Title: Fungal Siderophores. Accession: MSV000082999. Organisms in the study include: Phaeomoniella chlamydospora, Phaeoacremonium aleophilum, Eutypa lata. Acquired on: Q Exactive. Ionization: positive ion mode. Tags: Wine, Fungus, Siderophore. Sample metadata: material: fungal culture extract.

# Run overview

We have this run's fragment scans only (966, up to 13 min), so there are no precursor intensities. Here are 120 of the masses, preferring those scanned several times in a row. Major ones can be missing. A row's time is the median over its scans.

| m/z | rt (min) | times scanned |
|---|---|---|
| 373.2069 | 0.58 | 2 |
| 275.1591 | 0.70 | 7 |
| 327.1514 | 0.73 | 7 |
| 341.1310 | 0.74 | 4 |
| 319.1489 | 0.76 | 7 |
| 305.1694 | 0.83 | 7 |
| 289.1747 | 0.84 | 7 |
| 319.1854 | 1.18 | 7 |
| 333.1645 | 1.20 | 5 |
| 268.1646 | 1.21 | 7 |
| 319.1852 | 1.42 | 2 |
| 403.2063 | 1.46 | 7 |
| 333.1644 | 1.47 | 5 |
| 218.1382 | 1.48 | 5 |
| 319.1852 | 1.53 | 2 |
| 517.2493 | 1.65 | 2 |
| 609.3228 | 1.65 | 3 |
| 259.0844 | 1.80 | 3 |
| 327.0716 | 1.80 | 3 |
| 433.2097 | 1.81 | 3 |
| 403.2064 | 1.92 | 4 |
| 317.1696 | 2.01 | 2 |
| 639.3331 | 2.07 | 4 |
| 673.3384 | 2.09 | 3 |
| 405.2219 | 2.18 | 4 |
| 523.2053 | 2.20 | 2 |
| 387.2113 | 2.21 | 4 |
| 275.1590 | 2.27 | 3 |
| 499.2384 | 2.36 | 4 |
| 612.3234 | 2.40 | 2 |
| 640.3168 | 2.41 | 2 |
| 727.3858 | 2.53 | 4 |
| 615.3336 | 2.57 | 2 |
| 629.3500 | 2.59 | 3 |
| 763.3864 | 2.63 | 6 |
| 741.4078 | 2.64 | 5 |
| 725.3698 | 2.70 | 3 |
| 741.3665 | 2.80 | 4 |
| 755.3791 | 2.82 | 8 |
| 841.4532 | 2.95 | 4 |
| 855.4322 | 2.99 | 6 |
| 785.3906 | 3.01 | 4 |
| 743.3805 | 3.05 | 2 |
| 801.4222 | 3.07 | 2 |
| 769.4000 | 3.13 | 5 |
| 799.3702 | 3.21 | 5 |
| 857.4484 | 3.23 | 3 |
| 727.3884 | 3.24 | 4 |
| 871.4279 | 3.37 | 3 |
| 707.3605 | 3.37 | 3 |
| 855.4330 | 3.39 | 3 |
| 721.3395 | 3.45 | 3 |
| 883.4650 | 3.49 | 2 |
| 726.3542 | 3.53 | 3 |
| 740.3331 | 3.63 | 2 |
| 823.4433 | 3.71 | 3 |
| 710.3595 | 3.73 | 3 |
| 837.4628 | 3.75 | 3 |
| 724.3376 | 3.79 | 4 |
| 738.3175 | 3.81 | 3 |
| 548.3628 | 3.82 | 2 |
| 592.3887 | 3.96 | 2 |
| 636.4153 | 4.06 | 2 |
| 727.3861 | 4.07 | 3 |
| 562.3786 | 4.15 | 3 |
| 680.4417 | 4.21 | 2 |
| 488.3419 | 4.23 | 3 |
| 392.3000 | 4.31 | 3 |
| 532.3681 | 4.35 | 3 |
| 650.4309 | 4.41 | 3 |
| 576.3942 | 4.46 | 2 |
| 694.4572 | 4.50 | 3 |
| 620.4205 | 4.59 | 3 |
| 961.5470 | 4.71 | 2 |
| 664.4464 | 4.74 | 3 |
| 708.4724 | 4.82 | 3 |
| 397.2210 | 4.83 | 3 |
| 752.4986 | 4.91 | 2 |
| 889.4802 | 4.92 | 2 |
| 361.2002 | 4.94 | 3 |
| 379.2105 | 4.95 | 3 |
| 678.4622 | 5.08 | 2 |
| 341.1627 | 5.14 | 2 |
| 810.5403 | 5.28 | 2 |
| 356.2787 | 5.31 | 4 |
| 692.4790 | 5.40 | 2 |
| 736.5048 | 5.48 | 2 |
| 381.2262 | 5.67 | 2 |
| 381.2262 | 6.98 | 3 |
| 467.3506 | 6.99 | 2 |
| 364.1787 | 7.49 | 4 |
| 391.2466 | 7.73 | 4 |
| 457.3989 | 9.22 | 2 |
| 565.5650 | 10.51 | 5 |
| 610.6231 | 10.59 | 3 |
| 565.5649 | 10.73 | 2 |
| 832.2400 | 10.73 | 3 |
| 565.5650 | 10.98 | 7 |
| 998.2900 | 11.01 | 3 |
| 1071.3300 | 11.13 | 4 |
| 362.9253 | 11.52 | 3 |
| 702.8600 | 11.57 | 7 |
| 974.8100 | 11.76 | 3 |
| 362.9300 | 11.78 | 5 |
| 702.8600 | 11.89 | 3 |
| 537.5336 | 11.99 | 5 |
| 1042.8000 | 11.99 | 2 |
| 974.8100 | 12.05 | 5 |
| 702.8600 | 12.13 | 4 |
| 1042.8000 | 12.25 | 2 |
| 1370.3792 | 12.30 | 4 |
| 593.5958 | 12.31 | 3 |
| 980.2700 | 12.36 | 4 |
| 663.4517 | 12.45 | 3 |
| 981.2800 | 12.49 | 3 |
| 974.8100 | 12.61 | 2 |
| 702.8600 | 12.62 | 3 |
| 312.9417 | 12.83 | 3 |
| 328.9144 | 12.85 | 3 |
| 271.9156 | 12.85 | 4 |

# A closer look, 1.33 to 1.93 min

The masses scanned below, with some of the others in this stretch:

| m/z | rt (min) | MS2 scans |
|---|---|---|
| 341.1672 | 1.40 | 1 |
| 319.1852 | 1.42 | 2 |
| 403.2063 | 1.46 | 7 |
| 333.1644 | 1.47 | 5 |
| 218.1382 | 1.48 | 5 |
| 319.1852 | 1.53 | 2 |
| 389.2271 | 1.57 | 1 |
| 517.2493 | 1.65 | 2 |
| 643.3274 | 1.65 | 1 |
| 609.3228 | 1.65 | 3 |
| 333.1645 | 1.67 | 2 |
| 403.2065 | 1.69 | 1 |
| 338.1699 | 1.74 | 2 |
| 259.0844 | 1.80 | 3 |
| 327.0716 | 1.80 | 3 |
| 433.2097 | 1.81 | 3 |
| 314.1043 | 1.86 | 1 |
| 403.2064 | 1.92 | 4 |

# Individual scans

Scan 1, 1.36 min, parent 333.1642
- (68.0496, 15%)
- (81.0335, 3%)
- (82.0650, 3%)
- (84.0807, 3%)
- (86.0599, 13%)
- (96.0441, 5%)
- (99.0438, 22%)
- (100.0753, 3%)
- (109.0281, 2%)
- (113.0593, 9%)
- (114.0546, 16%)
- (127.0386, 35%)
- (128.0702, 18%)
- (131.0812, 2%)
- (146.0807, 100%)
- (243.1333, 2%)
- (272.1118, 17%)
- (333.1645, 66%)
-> Small ions: 146.0807 C6H12NO3+, 128.0702 C6H10NO2+, 127.0386 C6H7O3+, 114.0546 C5H8NO2+, 113.0593 C6H9O2+, 99.0438 C5H7O2+, 86.0599 C4H8NO+, 68.0496 C4H6N+.

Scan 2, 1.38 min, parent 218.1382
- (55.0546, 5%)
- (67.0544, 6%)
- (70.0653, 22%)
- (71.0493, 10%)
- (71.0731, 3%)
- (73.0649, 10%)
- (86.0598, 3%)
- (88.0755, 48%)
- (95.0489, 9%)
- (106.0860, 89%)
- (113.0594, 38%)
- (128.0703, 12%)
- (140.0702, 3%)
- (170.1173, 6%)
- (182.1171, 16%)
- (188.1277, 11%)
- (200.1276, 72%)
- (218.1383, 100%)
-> Ion formula C10H20NO4+; adduct and structure open. Confidence 1.00.
Peaks: 218.1383 C10H20NO4+ (precursor); 200.1276 C10H18NO3+ (loss of H2O); 188.1277 C9H18NO3+ (loss of CH2O); 182.1171 C10H16NO2+ (loss of 2 H2O); 170.1173 C9H16NO2+ (loss of CH4O2); 128.0703 C6H10NO2+ (loss of C4H10O2); 113.0594 C6H9O2+; 106.0860 C4H12NO2+; 95.0489 C6H7O+; 88.0755 C4H10NO+; 73.0649 C4H9O+; 71.0493 C4H7O+; 70.0653 C4H8N+; 67.0544 C5H7+; 55.0546 C4H7+

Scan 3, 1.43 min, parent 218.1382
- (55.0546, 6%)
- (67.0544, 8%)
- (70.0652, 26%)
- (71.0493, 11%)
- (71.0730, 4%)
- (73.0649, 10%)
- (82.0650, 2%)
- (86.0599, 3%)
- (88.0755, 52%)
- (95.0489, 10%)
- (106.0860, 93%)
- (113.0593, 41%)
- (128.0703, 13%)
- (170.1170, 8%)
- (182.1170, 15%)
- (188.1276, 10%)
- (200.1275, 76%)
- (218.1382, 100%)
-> Ion formula C10H20NO4+; adduct and structure open. Confidence 1.00.
Peaks: 218.1382 C10H20NO4+ (precursor); 200.1275 C10H18NO3+ (loss of H2O); 188.1276 C9H18NO3+ (loss of CH2O); 182.1170 C10H16NO2+ (loss of 2 H2O); 170.1170 C9H16NO2+ (loss of CH4O2); 128.0703 C6H10NO2+ (loss of C4H10O2); 113.0593 C6H9O2+; 106.0860 C4H12NO2+; 95.0489 C6H7O+; 88.0755 C4H10NO+; 73.0649 C4H9O+; 71.0493 C4H7O+; 70.0652 C4H8N+; 67.0544 C5H7+; 55.0546 C4H7+

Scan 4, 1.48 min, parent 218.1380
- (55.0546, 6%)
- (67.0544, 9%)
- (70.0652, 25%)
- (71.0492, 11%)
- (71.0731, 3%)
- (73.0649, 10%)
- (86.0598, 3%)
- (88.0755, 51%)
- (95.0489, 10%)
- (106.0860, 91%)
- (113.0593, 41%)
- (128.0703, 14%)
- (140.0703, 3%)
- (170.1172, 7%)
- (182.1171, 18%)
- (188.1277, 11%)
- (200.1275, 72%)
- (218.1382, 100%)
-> Ion formula C10H20NO4+; adduct and structure open. Confidence 1.00.
Peaks: 218.1382 C10H20NO4+ (precursor); 200.1275 C10H18NO3+ (loss of H2O); 188.1277 C9H18NO3+ (loss of CH2O); 182.1171 C10H16NO2+ (loss of 2 H2O); 170.1172 C9H16NO2+ (loss of CH4O2); 128.0703 C6H10NO2+ (loss of C4H10O2); 113.0593 C6H9O2+; 106.0860 C4H12NO2+; 95.0489 C6H7O+; 88.0755 C4H10NO+; 73.0649 C4H9O+; 71.0492 C4H7O+; 70.0652 C4H8N+; 67.0544 C5H7+; 55.0546 C4H7+

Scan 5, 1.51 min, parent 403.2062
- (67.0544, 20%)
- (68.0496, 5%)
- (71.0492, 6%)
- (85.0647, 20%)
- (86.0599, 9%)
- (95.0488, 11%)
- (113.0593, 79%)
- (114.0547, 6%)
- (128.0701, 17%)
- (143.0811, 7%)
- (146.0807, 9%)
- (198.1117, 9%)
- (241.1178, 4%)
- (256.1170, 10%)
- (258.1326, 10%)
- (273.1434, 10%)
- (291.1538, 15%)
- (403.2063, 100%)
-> Best ion formula, uncertain: C18H31N2O8+. Confidence 0.50.
Peaks: 403.2063 C18H31N2O8+ (precursor); 291.1538 C12H23N2O6+; 273.1434 C12H21N2O5+; 258.1326 C12H20NO5+; 256.1170 C12H18NO5+; 241.1178 C11H17N2O4+; 198.1117 C10H16NO3+; 146.0807 C6H12NO3+; 143.0811 C6H11N2O2+; 128.0701 C6H10NO2+; 114.0547 C5H8NO2+; 113.0593 C6H9O2+; 95.0488 C6H7O+; 86.0599 C4H8NO+; 85.0647 C5H9O+; 71.0492 C4H7O+; 68.0496 C4H6N+; 67.0544 C5H7+

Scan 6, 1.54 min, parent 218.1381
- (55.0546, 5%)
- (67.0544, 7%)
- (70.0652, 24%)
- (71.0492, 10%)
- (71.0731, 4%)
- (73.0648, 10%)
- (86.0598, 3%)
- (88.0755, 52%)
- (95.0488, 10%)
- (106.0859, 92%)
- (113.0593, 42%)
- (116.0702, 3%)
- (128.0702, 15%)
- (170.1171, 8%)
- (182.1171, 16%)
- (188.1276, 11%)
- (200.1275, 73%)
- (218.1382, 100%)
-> Ion formula C10H20NO4+; adduct and structure open. Confidence 1.00.
Peaks: 218.1382 C10H20NO4+ (precursor); 200.1275 C10H18NO3+ (loss of H2O); 188.1276 C9H18NO3+ (loss of CH2O); 182.1171 C10H16NO2+ (loss of 2 H2O); 170.1171 C9H16NO2+ (loss of CH4O2); 128.0702 C6H10NO2+ (loss of C4H10O2); 113.0593 C6H9O2+; 106.0859 C4H12NO2+; 95.0488 C6H7O+; 88.0755 C4H10NO+; 73.0648 C4H9O+; 71.0492 C4H7O+; 70.0652 C4H8N+; 67.0544 C5H7+; 55.0546 C4H7+

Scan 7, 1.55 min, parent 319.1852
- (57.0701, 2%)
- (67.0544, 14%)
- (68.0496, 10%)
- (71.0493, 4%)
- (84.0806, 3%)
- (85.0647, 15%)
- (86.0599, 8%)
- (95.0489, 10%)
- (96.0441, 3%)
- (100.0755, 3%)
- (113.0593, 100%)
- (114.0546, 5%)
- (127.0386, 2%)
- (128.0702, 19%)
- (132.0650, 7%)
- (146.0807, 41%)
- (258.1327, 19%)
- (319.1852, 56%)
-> Best ion formula, uncertain: C14H27N2O6+. Confidence 0.69.
Peaks: 319.1852 C14H27N2O6+ (precursor); 258.1327 C12H20NO5+ (loss of C2H7NO); 146.0807 C6H12NO3+; 132.0650 C5H10NO3+; 128.0702 C6H10NO2+; 114.0546 C5H8NO2+; 113.0593 C6H9O2+; 95.0489 C6H7O+; 86.0599 C4H8NO+; 85.0647 C5H9O+; 71.0493 C4H7O+; 68.0496 C4H6N+; 67.0544 C5H7+

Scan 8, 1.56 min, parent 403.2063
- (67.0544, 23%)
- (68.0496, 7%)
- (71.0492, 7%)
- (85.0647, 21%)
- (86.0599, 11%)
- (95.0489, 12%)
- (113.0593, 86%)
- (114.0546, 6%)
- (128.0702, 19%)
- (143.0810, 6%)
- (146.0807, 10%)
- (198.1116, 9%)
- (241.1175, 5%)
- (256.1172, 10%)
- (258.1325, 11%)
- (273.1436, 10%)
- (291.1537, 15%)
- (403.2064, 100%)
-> Best ion formula, uncertain: C18H31N2O8+. Confidence 0.50.
Peaks: 403.2064 C18H31N2O8+ (precursor); 291.1537 C12H23N2O6+; 273.1436 C12H21N2O5+; 258.1325 C12H20NO5+; 256.1172 C12H18NO5+; 241.1175 C11H17N2O4+; 198.1116 C10H16NO3+; 146.0807 C6H12NO3+; 143.0810 C6H11N2O2+; 128.0702 C6H10NO2+; 114.0546 C5H8NO2+; 113.0593 C6H9O2+; 95.0489 C6H7O+; 86.0599 C4H8NO+; 85.0647 C5H9O+; 71.0492 C4H7O+; 68.0496 C4H6N+; 67.0544 C5H7+

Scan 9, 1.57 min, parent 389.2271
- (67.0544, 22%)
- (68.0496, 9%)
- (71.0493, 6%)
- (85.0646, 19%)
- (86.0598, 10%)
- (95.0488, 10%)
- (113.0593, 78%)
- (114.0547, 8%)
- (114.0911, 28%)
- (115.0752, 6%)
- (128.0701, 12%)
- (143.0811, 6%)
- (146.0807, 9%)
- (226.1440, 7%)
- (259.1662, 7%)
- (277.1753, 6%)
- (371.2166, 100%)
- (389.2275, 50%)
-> Best ion formula, uncertain: C18H33N2O7+. Confidence 0.70.
Peaks: 389.2275 C18H33N2O7+ (precursor); 371.2166 C18H31N2O6+ (loss of H2O); 277.1753 C12H25N2O5+; 226.1440 C12H20NO3+; 146.0807 C6H12NO3+; 143.0811 C6H11N2O2+; 128.0701 C6H10NO2+; 115.0752 C6H11O2+; 114.0911 C6H12NO+; 114.0547 C5H8NO2+; 113.0593 C6H9O2+; 95.0488 C6H7O+; 86.0598 C4H8NO+; 85.0646 C5H9O+; 71.0493 C4H7O+; 68.0496 C4H6N+; 67.0544 C5H7+

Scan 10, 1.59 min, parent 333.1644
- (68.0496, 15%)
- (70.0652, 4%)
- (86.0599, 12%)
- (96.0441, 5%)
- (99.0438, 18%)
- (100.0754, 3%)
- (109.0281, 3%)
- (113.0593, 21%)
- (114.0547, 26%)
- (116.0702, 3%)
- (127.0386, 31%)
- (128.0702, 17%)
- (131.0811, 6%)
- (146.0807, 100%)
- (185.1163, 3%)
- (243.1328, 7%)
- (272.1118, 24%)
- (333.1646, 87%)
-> Small ions: 146.0807 C6H12NO3+, 131.0811 C5H11N2O2+, 128.0702 C6H10NO2+, 127.0386 C6H7O3+, 114.0547 C5H8NO2+, 113.0593 C6H9O2+, 99.0438 C5H7O2+, 96.0441 C5H6NO+, 86.0599 C4H8NO+, 68.0496 C4H6N+.

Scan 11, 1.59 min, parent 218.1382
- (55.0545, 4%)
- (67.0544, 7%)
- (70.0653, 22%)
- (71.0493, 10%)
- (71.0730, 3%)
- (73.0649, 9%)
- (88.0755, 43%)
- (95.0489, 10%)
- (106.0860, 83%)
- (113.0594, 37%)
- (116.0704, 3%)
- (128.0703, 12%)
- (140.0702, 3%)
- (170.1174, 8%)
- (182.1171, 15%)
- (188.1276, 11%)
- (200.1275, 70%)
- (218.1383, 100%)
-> Ion formula C10H20NO4+; adduct and structure open. Confidence 1.00.
Peaks: 218.1383 C10H20NO4+ (precursor); 200.1275 C10H18NO3+ (loss of H2O); 188.1276 C9H18NO3+ (loss of CH2O); 182.1171 C10H16NO2+ (loss of 2 H2O); 170.1174 C9H16NO2+ (loss of CH4O2); 128.0703 C6H10NO2+ (loss of C4H10O2); 113.0594 C6H9O2+; 106.0860 C4H12NO2+; 95.0489 C6H7O+; 88.0755 C4H10NO+; 73.0649 C4H9O+; 71.0493 C4H7O+; 70.0653 C4H8N+; 67.0544 C5H7+; 55.0545 C4H7+

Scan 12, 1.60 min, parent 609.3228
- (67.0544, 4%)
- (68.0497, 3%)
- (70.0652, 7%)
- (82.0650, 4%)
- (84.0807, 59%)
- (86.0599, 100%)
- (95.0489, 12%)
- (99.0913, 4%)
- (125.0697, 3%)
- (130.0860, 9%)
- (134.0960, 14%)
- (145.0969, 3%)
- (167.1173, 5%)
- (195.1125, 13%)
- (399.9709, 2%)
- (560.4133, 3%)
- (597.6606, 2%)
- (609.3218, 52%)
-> Small ions: 134.0960 C9H12N+, 130.0860 C6H12NO2+, 95.0489 C6H7O+, 86.0599 C4H8NO+, 84.0807 C5H10N+, 70.0652 C4H8N+. Often a marker: 84.0807 (lysine or pipecolate immonium); isomers are possible.

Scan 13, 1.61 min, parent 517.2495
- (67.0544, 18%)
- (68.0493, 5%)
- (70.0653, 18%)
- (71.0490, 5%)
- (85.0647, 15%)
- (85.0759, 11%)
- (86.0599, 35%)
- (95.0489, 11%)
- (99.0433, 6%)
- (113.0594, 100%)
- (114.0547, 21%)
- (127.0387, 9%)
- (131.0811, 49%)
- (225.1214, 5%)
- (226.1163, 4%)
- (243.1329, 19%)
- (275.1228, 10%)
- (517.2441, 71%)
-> Small ions: 131.0811 C5H11N2O2+, 127.0387 C6H7O3+, 114.0547 C5H8NO2+, 113.0594 C6H9O2+, 95.0489 C6H7O+, 86.0599 C4H8NO+, 85.0759 C4H9N2+, 85.0647 C5H9O+, 71.0490 C4H7O+, 70.0653 C4H8N+, 68.0493 C4H6N+, 67.0544 C5H7+. Often a marker: 70.0653 (proline immonium); isomers are possible. Tentative formulas, best first: C22H37N4O10+ 0.15.

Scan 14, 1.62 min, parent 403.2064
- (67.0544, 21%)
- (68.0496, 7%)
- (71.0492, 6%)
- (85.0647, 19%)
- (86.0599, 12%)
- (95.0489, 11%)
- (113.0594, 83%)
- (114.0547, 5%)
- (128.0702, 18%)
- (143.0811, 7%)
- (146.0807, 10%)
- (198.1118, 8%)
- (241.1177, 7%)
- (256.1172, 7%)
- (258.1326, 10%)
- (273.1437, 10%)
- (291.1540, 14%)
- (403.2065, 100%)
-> Best ion formula, uncertain: C18H31N2O8+. Confidence 0.50.
Peaks: 403.2065 C18H31N2O8+ (precursor); 291.1540 C12H23N2O6+; 273.1437 C12H21N2O5+; 258.1326 C12H20NO5+; 256.1172 C12H18NO5+; 241.1177 C11H17N2O4+; 198.1118 C10H16NO3+; 146.0807 C6H12NO3+; 143.0811 C6H11N2O2+; 128.0702 C6H10NO2+; 114.0547 C5H8NO2+; 113.0594 C6H9O2+; 95.0489 C6H7O+; 86.0599 C4H8NO+; 85.0647 C5H9O+; 71.0492 C4H7O+; 68.0496 C4H6N+; 67.0544 C5H7+

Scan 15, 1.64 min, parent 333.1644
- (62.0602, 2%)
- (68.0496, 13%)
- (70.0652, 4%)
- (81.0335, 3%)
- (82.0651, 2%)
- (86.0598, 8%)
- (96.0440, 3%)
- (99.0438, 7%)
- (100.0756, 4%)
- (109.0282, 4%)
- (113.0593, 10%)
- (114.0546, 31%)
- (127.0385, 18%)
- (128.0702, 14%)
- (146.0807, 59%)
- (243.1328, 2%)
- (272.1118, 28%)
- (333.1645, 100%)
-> Best formula C14H24N2O7 as [M+H]+; not identified further.
Peaks: 333.1645 C14H25N2O7+ (precursor); 272.1118 C12H18NO6+ (loss of C2H7NO); 146.0807 C6H12NO3+; 128.0702 C6H10NO2+; 127.0385 C6H7O3+; 114.0546 C5H8NO2+; 113.0593 C6H9O2+; 109.0282 C6H5O2+; 100.0756 C5H10NO+; 99.0438 C5H7O2+; 96.0440 C5H6NO+; 86.0598 C4H8NO+; 81.0335 C5H5O+; 70.0652 C4H8N+; 68.0496 C4H6N+; 62.0602 C2H8NO+

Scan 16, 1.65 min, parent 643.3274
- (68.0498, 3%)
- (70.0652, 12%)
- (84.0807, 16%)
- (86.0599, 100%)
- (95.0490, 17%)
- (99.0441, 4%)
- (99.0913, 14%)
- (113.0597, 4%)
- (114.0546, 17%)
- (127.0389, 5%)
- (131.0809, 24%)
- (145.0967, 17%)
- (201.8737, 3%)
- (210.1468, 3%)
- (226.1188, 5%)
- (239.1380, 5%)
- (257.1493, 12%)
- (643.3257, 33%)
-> Best ion formula, uncertain: C40H43N4O4+. Confidence 0.51.
Peaks: 643.3257 C40H43N4O4+ (precursor); 257.1493 C12H21N2O4+; 239.1380 C12H19N2O3+; 226.1188 C10H16N3O3+; 145.0967 C6H13N2O2+; 131.0809 C5H11N2O2+; 127.0389 C6H7O3+; 114.0546 C5H8NO2+; 99.0913 C5H11N2+; 99.0441 C5H7O2+; 95.0490 C6H7O+; 86.0599 C4H8NO+; 84.0807 C5H10N+; 70.0652 C4H8N+

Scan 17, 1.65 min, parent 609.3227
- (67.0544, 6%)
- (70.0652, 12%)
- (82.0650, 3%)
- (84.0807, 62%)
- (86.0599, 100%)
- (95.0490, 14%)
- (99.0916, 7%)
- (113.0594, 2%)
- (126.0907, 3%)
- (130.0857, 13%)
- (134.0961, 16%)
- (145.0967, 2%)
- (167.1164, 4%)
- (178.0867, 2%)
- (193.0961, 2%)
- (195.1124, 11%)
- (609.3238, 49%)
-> Small ions: 134.0961 C9H12N+, 130.0857 C6H12NO2+, 99.0916 C5H11N2+, 95.0490 C6H7O+, 86.0599 C4H8NO+, 84.0807 C5H10N+, 70.0652 C4H8N+, 67.0544 C5H7+. Often a marker: 84.0807 (lysine or pipecolate immonium); isomers are possible. Tentative formulas, best first: C28H45N6O9+ 0.26.

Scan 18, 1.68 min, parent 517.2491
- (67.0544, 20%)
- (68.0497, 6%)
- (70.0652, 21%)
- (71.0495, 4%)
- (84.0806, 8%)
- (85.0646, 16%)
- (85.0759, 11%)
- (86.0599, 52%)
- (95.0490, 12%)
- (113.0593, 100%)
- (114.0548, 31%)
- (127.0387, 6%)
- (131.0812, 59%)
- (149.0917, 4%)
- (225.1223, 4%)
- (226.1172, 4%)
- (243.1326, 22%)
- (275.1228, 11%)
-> Small ions: 131.0812 C5H11N2O2+, 127.0387 C6H7O3+, 114.0548 C5H8NO2+, 113.0593 C6H9O2+, 95.0490 C6H7O+, 86.0599 C4H8NO+, 85.0759 C4H9N2+, 85.0646 C5H9O+, 84.0806 C5H10N+, 70.0652 C4H8N+, 68.0497 C4H6N+, 67.0544 C5H7+. Often a marker: 70.0652 (proline immonium); isomers are possible. Tentative formulas, best first: C22H37N4O10+ 0.25.

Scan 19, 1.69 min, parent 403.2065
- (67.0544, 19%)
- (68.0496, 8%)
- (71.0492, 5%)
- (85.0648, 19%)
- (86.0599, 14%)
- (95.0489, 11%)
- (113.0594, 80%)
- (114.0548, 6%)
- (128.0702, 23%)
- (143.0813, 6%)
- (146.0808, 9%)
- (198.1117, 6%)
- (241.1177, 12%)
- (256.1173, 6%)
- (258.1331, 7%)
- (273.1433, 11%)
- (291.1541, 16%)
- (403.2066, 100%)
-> Best ion formula, uncertain: C18H31N2O8+. Confidence 0.50.
Peaks: 403.2066 C18H31N2O8+ (precursor); 291.1541 C12H23N2O6+; 273.1433 C12H21N2O5+; 258.1331 C12H20NO5+; 256.1173 C12H18NO5+; 241.1177 C11H17N2O4+; 198.1117 C10H16NO3+; 146.0808 C6H12NO3+; 143.0813 C6H11N2O2+; 128.0702 C6H10NO2+; 114.0548 C5H8NO2+; 113.0594 C6H9O2+; 95.0489 C6H7O+; 86.0599 C4H8NO+; 85.0648 C5H9O+; 71.0492 C4H7O+; 68.0496 C4H6N+; 67.0544 C5H7+

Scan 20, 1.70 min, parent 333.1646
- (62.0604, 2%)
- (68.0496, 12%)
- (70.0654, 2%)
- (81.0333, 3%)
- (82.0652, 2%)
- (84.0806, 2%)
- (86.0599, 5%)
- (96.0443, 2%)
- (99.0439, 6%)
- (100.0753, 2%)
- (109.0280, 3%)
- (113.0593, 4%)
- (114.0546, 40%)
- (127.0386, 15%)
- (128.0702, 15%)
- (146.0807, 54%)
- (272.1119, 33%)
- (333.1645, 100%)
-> Tentative formulas, best first: C14H25N2O7+ 0.75. Top candidate: [M+H]+ of C14H24N2O7. Assuming C14H25N2O7+: fragments: 272.1119 C12H18NO6+, 146.0807 C6H12NO3+, 128.0702 C6H10NO2+, 127.0386 C6H7O3+, 114.0546 C5H8NO2+, 113.0593 C6H9O2+, 109.0280 C6H5O2+, 100.0753 C5H10NO+, 99.0439 C5H7O2+, 86.0599 C4H8NO+, 81.0333 C5H5O+, 70.0654 C4H8N+, 68.0496 C4H6N+.

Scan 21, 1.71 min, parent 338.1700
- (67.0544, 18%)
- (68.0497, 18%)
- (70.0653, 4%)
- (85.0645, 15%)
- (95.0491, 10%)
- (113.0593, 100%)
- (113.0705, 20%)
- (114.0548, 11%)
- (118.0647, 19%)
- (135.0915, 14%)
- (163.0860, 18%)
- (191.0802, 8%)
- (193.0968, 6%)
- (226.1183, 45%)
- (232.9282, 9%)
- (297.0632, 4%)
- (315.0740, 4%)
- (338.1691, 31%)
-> Best ion formula, uncertain: C16H24N3O5+. Confidence 0.76.
Peaks: 338.1691 C16H24N3O5+ (precursor); 226.1183 C10H16N3O3+; 193.0968 C10H13N2O2+; 191.0802 C10H11N2O2+; 163.0860 C9H11N2O+; 135.0915 C8H11N2+; 118.0647 C8H8N+; 114.0548 C5H8NO2+; 113.0705 C5H9N2O+; 113.0593 C6H9O2+; 95.0491 C6H7O+; 85.0645 C5H9O+; 68.0497 C4H6N+; 67.0544 C5H7+

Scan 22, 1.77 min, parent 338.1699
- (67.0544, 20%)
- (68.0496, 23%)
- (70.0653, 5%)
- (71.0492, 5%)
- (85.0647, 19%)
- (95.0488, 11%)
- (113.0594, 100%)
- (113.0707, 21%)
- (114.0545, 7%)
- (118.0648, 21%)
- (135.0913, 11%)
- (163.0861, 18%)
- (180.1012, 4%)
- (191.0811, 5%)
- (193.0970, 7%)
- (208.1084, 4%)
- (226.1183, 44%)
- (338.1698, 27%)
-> Best ion formula, uncertain: C16H24N3O5+. Confidence 0.76.
Peaks: 338.1698 C16H24N3O5+ (precursor); 226.1183 C10H16N3O3+; 193.0970 C10H13N2O2+; 191.0811 C10H11N2O2+; 180.1012 C10H14NO2+; 163.0861 C9H11N2O+; 135.0913 C8H11N2+; 118.0648 C8H8N+; 114.0545 C5H8NO2+; 113.0707 C5H9N2O+; 113.0594 C6H9O2+; 95.0488 C6H7O+; 85.0647 C5H9O+; 71.0492 C4H7O+; 70.0653 C4H8N+; 68.0496 C4H6N+; 67.0544 C5H7+

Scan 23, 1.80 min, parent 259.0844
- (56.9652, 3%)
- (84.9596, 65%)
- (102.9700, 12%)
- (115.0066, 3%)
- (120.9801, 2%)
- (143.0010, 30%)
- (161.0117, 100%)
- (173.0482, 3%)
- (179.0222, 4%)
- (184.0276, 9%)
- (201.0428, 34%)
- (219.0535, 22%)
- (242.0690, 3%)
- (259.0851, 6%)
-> Probably not a sample metabolite as such: calcium adduct ion, CaC10H19O5+. Confidence 0.88.

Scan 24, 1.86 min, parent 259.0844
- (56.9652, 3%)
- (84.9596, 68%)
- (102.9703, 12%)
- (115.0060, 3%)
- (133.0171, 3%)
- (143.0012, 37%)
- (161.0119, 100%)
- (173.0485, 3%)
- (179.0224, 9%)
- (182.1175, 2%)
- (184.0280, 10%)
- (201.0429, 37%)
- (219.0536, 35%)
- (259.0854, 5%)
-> Probably not a sample metabolite as such: calcium adduct ion, CaC10H19O5+. Confidence 0.88.

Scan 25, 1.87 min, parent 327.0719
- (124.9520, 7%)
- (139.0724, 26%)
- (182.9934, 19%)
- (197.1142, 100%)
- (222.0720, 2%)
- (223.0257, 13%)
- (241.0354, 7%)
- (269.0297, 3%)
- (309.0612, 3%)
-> Tentative formulas, best first: C9H22NaO7P2+ 0.60. Top candidate: [M+Na]+ of C9H22O7P2. Assuming C9H22NaO7P2+: assigned product ions: 241.0354 C5H16NaO5P2+, 223.0257 C5H14NaO4P2+, 182.9934 C2H10NaO4P2+, 139.0724 C6H12NaO2+.

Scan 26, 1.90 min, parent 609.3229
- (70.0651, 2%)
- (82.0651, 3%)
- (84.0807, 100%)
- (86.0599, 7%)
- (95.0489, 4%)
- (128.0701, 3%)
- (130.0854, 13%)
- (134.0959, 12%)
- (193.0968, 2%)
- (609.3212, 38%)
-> Small ions: 134.0959 C9H12N+, 86.0599 C4H8NO+, 84.0807 C5H10N+. Often a marker: 84.0807 (lysine or pipecolate immonium); isomers are possible.

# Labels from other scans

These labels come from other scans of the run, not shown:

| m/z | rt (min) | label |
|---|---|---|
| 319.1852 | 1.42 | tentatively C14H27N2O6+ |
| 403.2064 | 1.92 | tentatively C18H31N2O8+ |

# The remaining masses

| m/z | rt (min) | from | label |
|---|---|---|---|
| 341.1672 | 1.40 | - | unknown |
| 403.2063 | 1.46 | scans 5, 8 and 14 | tentatively C18H31N2O8+ |
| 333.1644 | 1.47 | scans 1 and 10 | unknown |
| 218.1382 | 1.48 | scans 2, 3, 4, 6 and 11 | C10H20NO4+ |
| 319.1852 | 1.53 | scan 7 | tentatively C14H27N2O6+ |
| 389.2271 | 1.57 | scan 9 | tentatively C18H33N2O7+ |
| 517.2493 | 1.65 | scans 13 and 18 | unknown |
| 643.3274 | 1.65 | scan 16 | tentatively C40H43N4O4+ |
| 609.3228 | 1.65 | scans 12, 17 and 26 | unknown |
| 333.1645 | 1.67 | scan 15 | probably C14H24N2O7 [M+H]+ |
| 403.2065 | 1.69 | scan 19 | tentatively C18H31N2O8+ |
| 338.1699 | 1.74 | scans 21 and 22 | tentatively C16H24N3O5+ |
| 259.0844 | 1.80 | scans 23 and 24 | probably a calcium adduct ion |
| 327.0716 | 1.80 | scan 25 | unknown |
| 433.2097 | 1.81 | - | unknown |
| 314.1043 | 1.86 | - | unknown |